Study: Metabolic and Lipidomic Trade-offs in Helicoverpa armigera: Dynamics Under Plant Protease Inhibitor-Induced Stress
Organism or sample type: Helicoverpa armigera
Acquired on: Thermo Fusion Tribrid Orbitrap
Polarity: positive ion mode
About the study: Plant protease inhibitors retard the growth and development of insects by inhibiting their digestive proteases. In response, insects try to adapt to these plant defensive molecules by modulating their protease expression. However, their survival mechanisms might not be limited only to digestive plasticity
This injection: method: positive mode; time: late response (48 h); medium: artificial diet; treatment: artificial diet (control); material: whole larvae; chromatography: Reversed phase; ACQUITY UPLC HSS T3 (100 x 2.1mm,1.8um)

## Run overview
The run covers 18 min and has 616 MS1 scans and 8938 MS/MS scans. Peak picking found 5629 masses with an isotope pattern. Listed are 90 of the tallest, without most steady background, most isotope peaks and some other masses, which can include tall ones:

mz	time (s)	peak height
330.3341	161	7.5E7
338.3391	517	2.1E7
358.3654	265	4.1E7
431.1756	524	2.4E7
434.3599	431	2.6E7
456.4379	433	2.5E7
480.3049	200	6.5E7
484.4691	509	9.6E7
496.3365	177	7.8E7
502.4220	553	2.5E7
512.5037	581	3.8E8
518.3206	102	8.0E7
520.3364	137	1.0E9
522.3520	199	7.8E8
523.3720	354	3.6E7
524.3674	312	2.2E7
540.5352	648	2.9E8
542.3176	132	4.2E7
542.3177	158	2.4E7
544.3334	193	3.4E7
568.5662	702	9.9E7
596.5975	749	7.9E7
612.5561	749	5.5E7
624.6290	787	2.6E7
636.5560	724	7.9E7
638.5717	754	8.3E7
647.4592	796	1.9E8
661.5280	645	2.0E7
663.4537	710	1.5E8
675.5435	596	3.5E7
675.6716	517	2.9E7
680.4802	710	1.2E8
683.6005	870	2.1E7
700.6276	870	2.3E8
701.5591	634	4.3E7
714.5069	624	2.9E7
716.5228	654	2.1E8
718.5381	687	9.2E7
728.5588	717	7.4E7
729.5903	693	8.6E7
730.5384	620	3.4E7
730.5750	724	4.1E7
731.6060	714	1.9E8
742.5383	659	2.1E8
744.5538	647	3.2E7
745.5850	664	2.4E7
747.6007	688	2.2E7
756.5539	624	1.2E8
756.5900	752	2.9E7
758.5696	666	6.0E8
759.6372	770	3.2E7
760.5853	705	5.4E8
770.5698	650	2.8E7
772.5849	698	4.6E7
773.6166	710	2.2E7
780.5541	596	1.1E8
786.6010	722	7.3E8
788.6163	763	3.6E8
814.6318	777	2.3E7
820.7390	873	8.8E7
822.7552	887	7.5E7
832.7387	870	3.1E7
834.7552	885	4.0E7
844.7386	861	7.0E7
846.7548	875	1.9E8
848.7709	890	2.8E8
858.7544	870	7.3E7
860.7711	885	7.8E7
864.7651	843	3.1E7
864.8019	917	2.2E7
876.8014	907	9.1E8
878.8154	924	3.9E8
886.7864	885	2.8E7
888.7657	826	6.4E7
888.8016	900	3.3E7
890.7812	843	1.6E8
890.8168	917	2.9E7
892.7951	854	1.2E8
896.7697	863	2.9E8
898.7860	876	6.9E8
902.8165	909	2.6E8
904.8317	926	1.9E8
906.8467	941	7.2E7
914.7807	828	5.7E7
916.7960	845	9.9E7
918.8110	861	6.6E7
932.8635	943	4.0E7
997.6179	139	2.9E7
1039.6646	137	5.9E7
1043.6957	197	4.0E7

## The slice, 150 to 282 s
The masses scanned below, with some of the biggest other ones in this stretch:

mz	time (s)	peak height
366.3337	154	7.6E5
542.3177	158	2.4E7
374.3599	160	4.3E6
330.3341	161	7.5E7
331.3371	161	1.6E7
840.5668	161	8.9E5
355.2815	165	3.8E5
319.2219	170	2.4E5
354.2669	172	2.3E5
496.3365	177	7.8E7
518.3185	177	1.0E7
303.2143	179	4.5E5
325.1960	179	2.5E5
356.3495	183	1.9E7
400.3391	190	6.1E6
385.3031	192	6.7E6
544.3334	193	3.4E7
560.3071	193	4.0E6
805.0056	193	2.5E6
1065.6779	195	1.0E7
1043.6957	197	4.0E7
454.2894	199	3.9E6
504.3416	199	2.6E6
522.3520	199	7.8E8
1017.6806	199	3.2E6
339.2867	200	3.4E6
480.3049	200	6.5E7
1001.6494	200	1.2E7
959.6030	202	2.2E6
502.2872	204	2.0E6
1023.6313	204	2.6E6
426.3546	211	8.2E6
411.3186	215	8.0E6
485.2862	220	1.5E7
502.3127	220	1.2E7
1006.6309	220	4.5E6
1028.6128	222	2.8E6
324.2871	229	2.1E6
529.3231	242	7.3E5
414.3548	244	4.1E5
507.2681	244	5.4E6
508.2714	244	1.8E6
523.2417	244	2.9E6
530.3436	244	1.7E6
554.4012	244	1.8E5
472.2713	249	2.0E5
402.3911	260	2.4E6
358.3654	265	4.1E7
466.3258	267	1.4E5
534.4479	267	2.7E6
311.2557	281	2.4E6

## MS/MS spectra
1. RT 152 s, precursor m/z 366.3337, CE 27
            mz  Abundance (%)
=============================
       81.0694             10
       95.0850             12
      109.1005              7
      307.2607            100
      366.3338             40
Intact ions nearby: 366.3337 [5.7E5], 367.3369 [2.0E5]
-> C23H44NO2+; most likely C23H44NO2 as [M]+. No structure assigned. Estimated probability 0.89.
Peaks: 81.0694 = C6H9+ | 95.0850 = C7H11+ | 109.1005 = C8H13+ | 307.2607 = C20H35O2+ | 366.3338 = C23H44NO2+ precursor

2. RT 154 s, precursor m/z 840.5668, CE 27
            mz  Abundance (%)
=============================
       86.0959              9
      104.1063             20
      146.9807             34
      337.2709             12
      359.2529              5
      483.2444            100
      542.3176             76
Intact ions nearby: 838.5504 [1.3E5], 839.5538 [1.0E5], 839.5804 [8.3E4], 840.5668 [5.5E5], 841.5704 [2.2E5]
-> Small ions: 104.1063 C5H14NO+, 86.0959 C5H12N+. Possible markers: 104.1063 (choline).

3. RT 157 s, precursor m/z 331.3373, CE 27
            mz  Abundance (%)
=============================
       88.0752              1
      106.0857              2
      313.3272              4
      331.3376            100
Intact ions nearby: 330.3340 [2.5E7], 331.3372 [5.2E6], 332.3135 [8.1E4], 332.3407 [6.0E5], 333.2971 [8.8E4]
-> Best ion formula, uncertain: C20H44NO2+. What was isolated is the M+1 isotope of that ion.

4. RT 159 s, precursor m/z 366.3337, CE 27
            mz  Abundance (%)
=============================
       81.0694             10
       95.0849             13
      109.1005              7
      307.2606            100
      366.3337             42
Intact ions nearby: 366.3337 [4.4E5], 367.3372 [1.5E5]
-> Tentatively the lipid FA 18:2 ester of choline (C23H44NO2, [M]+). Estimated probability 0.62.
Peaks: 81.0694 = C6H9+ | 95.0849 = C7H11+ | 109.1005 = C8H13+ | 307.2606 = C20H35O2+ | 366.3337 = C23H44NO2+ precursor

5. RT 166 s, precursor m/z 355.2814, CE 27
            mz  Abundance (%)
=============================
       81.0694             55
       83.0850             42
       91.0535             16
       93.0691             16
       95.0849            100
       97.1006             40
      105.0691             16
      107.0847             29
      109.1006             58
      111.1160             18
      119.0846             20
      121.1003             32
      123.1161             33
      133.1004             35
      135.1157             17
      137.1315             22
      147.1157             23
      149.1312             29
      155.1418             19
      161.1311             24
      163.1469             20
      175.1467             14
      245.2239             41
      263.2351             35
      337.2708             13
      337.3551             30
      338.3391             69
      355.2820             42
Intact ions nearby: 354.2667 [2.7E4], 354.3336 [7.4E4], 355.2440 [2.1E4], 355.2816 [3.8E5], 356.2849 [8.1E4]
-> C21H39O4+; most likely C21H38O4 as [M+H]+. No structure assigned. Estimated probability 0.94.
Peaks: 81.0694 = C6H9+ | 83.0850 = C6H11+ | 91.0535 = C7H7+ | 93.0691 = C7H9+ | 95.0849 = C7H11+ | 97.1006 = C7H13+ | 105.0691 = C8H9+ | 107.0847 = C8H11+ | 109.1006 = C8H13+ | 111.1160 = C8H15+ | 119.0846 = C9H11+ | 121.1003 = C9H13+ | 123.1161 = C9H15+ | 133.1004 = C10H13+ | 135.1157 = C10H15+ | 137.1315 = C10H17+ | 147.1157 = C11H15+ | 149.1312 = C11H17+ | 155.1418 = C10H19O+ | 161.1311 = C12H17+ | 163.1469 = C12H19+ | 175.1467 = C13H19+ | 245.2239 = C18H29+ | 263.2351 = C18H31O+ | 337.2708 = C21H37O3+ | 355.2820 = C21H39O4+ precursor

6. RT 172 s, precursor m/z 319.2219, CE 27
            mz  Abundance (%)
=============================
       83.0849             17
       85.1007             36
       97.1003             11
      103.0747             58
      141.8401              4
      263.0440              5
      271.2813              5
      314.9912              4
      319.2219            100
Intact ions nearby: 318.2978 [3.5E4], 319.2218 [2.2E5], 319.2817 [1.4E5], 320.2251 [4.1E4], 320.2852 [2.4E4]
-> Best ion formula, uncertain: C18H32NaO3+. This ion alone may not settle the call. Estimated probability 0.88.
Peaks: 83.0849 = C6H11+ | 85.1007 = C6H13+ | 97.1003 = C7H13+ | 103.0747 = C5H11O2+ | 319.2219 = C18H32NaO3+ precursor

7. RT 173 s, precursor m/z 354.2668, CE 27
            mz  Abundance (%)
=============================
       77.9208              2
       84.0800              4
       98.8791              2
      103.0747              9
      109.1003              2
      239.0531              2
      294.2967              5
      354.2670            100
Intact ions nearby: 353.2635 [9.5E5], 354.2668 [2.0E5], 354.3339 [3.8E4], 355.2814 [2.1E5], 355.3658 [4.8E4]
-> Small ions: 109.1003 C8H13+, 84.0800 C5H10N+. Possible markers: 84.0800 (lysine or pipecolate immonium).

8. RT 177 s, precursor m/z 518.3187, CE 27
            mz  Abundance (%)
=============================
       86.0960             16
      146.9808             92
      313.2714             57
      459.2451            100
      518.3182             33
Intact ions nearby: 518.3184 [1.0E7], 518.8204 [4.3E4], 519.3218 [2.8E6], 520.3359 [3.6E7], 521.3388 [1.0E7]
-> Composition C24H50NNaO7P+; not identified further. Estimated probability 1.00. Likely class: Glycerophospholipids.
Peaks: 86.0960 = C5H12N+ | 146.9808 = C2H5NaO4P+ | 313.2714 = C19H37O3+ | 459.2451 = C21H41NaO7P+ | 518.3182 = C24H50NNaO7P+ precursor

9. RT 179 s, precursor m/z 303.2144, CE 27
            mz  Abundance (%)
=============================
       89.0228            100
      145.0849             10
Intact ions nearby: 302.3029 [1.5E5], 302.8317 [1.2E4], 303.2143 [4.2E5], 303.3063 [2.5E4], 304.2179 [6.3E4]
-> C16H31O5+; most likely C16H30O5 as [M+H]+. No structure assigned. Estimated probability 0.98.
Peaks: 89.0228 = C3H5O3+ | 145.0849 = C7H13O3+

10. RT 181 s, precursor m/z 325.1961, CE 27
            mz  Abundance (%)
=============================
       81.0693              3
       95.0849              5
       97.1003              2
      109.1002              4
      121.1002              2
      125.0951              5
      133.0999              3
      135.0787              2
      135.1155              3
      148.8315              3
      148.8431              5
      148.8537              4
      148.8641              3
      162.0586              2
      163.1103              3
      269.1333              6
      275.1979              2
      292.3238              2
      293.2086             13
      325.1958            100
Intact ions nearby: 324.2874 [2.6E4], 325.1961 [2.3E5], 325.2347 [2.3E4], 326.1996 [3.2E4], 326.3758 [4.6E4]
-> Comes out with scan 9, and the two masses fit one molecule, C16H30O5, as [M+H]+ there and [M+Na]+ here. So this ion is probably C16H30NaO5+.
Peaks: 81.0693 = C6H9+ | 95.0849 = C7H11+ | 97.1003 = C7H13+ | 109.1002 = C8H13+ | 121.1002 = C9H13+ | 125.0951 = C8H13O+ | 133.0999 = C10H13+ | 135.0787 = C9H11O+ | 135.1155 = C10H15+ | 163.1103 = C11H15O+ | 269.1333 = C12H22NaO5+ | 325.1958 = C16H30NaO5+ precursor

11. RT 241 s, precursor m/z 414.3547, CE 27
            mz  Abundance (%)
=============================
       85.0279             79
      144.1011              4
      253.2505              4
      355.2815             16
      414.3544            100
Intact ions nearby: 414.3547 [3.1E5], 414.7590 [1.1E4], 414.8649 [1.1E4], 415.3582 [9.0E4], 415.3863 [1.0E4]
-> Composition C24H48NO4+; not identified further. Estimated probability 1.00. Likely class: Fatty Acyls.
Peaks: 85.0279 = C4H5O2+ | 144.1011 = C7H14NO2+ | 253.2505 = C17H33O+ | 355.2815 = C21H39O4+ | 414.3544 = C24H48NO4+ precursor

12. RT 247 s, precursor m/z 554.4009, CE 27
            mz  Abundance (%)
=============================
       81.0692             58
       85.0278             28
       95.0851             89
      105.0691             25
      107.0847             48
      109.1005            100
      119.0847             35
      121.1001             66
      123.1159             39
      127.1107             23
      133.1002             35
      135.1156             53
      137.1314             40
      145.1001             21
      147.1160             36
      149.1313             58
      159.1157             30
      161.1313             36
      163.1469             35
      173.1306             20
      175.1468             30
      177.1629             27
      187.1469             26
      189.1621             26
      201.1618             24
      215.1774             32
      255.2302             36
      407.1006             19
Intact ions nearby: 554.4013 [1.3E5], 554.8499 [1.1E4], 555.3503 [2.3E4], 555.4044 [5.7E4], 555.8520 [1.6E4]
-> Candidate ion formulas, none certain: C38H52NO2+, score 0.25; C31H56NO7+, score 0.11. Small ions: 163.1469 C12H19+, 161.1313 C12H17+, 159.1157 C12H15+, 149.1313 C11H17+, 147.1160 C11H15+, 145.1001 C11H13+, 137.1314 C10H17+, 133.1002 C10H13+, 123.1159 C9H15+, 119.0847 C9H11+, 109.1005 C8H13+, 107.0847 C8H11+, 105.0691 C8H9+, 95.0851 C7H11+, 85.0278 C4H5O2+, 81.0692 C6H9+.

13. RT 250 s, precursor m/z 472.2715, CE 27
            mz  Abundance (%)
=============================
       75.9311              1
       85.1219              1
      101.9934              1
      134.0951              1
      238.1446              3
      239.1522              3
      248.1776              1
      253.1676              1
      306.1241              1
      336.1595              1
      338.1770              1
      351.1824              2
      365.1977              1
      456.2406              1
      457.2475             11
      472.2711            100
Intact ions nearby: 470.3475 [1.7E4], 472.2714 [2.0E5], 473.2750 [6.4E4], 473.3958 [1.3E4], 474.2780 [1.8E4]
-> C33H34N3+; most likely C33H33N3 as [M+H]+. No structure assigned. Estimated probability 0.95.
Peaks: 134.0951 = C9H12N+ | 239.1522 = C16H19N2+ | 253.1676 = C17H21N2+ | 306.1241 = C23H16N+ | 351.1824 = C25H23N2+ | 365.1977 = C26H25N2+ | 456.2406 = C32H30N3+ | 472.2711 = C33H34N3+ precursor
Chance of each structure for C33H33N3 [M+H]+: CN(C)c1ccc(C(c2ccc(N(C)C)cc2)c2ccc(Nc3ccccc3)c3ccccc23)cc1 (0.50) | other (0.50)

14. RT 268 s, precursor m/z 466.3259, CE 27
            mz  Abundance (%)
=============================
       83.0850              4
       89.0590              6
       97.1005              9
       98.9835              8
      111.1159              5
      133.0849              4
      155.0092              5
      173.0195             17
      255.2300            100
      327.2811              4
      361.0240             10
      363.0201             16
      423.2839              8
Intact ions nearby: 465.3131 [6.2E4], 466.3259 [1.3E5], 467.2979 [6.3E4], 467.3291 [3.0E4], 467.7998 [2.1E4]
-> Candidate ion formulas, none certain: C23H49NO6P+, score 0.18. Small ions: 97.1005 C7H13+, 89.0590 C4H9O2+.

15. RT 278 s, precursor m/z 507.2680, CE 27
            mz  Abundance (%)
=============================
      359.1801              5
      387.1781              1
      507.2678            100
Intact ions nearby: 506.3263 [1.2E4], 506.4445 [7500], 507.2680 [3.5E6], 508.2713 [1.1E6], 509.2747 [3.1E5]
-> Tentatively CCCc1ccc(C2OC(C(O)CO)C3OC(c4ccc(CCC)cc4)OC(CCC)C3O2)cc1 (C29H40O6, [M+Na]+). Estimated probability 0.55.
Chance of each structure for C29H40O6 [M+Na]+: CCCc1ccc(C2OC(C(O)CO)C3OC(c4ccc(CCC)cc4)OC(CCC)C3O2)cc1 (0.55) | other (0.45)

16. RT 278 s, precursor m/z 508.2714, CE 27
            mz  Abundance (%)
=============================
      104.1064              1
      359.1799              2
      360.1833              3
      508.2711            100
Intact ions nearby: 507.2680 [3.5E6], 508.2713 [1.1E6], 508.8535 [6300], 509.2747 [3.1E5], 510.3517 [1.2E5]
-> Tentatively CCCc1ccc(C2OC(C(O)CO)C3OC(c4ccc(CCC)cc4)OC(CCC)C3O2)cc1 (C29H40O6, [M+Na]+). What was isolated is the M+1 isotope of that ion. Estimated probability 0.50.

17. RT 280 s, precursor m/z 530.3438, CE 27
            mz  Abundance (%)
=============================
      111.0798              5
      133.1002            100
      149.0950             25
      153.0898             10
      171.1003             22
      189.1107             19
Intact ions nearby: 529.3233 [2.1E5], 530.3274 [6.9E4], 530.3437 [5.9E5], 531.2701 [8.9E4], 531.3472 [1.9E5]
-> C31H48NO6+; most likely C31H44O6 as [M+NH4]+. No structure assigned. Estimated probability 0.89. Likely class: Benzene and substituted derivatives.
Peaks: 111.0798 = C7H11O+ | 133.1002 = C10H13+ | 149.0950 = C10H13O+ | 153.0898 = C9H13O2+ | 171.1003 = C9H15O3+ | 189.1107 = C9H17O4+

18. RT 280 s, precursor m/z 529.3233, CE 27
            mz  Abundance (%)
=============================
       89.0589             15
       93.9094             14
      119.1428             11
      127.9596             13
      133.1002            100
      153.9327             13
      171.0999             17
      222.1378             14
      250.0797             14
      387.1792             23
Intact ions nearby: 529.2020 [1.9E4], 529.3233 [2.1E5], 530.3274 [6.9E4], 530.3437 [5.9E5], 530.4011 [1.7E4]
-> Composition C26H51NaO7P+; not identified further. This ion alone may not settle the call. Estimated probability 0.96.
Peaks: 133.1002 = C10H13+ | 171.0999 = C9H15O3+

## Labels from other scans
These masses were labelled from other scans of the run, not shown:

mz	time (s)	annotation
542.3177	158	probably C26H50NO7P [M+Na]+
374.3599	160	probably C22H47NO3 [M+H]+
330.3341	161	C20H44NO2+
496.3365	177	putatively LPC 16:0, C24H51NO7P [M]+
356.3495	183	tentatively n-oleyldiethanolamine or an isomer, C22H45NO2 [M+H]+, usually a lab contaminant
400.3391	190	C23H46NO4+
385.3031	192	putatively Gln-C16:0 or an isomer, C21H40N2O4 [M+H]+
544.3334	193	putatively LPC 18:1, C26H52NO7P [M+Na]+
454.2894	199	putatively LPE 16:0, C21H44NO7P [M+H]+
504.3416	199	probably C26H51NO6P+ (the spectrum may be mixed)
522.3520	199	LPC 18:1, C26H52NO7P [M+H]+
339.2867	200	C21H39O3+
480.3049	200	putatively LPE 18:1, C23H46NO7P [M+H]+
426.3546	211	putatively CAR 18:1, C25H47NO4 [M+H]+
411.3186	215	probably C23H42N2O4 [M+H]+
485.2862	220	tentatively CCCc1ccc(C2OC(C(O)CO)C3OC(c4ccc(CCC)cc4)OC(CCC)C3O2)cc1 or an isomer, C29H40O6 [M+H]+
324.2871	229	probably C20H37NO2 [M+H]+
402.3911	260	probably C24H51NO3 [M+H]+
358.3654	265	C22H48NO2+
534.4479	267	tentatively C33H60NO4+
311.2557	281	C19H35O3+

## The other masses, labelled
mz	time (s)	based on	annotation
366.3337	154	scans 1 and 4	tentatively FA 18:2 ester of choline, C23H44NO2 [M]+
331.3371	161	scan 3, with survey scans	probably an isotope peak of 330.3341
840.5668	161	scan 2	unknown
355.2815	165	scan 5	probably C21H38O4 [M+H]+
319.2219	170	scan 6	tentatively C18H32NaO3+
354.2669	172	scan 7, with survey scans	probably an isotope peak of 353.2635
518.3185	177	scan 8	C24H50NNaO7P+
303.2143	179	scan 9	probably C16H30O5 [M+H]+
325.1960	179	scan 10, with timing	probably [M+Na]+ of the molecule that gives 303.2143 (C16H30O5)
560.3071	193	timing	probably [M+K]+ of the molecule that gives 544.3334 (putatively LPC 18:1)
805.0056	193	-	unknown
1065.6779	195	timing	probably [2M+Na]+ of the molecule that gives 522.3520 (LPC 18:1)
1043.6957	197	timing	probably [2M+H]+ of the molecule that gives 522.3520 (LPC 18:1)
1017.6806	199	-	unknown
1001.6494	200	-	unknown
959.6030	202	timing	probably [2M+H]+ of the molecule that gives 480.3049 (putatively LPE 18:1)
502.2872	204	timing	probably [M+Na]+ of the molecule that gives 480.3049 (putatively LPE 18:1)
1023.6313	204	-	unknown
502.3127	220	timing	probably [M+NH4]+ of the molecule that gives 485.2862 (C29H40O6)
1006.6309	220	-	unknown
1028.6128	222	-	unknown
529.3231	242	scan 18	probably C26H51NaO7P+
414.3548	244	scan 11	C24H48NO4+
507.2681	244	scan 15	tentatively CCCc1ccc(C2OC(C(O)CO)C3OC(c4ccc(CCC)cc4)OC(CCC)C3O2)cc1, C29H40O6 [M+Na]+
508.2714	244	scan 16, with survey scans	probably an isotope peak of 507.2681
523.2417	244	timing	probably [M+K]+ of the molecule that gives 507.2681 (C29H40O6)
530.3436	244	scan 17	probably C31H44O6 [M+NH4]+
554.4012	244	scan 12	unknown
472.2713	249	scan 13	probably C33H33N3 [M+H]+
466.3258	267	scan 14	unknown

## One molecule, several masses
- At 179 s, 2 masses probably come from one molecule, C16H30O5: 303.2143 [M+H]+ and 325.1960 [M+Na]+.
- At 193 s, 2 masses probably come from one molecule, putatively LPC 18:1 (C26H52NO7P): 544.3334 [M+Na]+ and 560.3071 [M+K]+.
- At 199 s, 3 masses probably come from one molecule, LPC 18:1 (C26H52NO7P): 522.3520 [M+H]+, 1043.6957 [2M+H]+ and 1065.6779 [2M+Na]+.
- At 200 s, 3 masses probably come from one molecule, putatively LPE 18:1 (C23H46NO7P): 480.3049 [M+H]+, 502.2872 [M+Na]+ and 959.6030 [2M+H]+.
- At 220 s, 2 masses probably come from one molecule, tentatively CCCc1ccc(C2OC(C(O)CO)C3OC(c4ccc(CCC)cc4)OC(CCC)C3O2)cc1 or an isomer (C29H40O6): 485.2862 [M+H]+ and 502.3127 [M+NH4]+.
- At 244 s, 2 masses probably come from one molecule, tentatively CCCc1ccc(C2OC(C(O)CO)C3OC(c4ccc(CCC)cc4)OC(CCC)C3O2)cc1 (C29H40O6): 507.2681 [M+Na]+ and 523.2417 [M+K]+.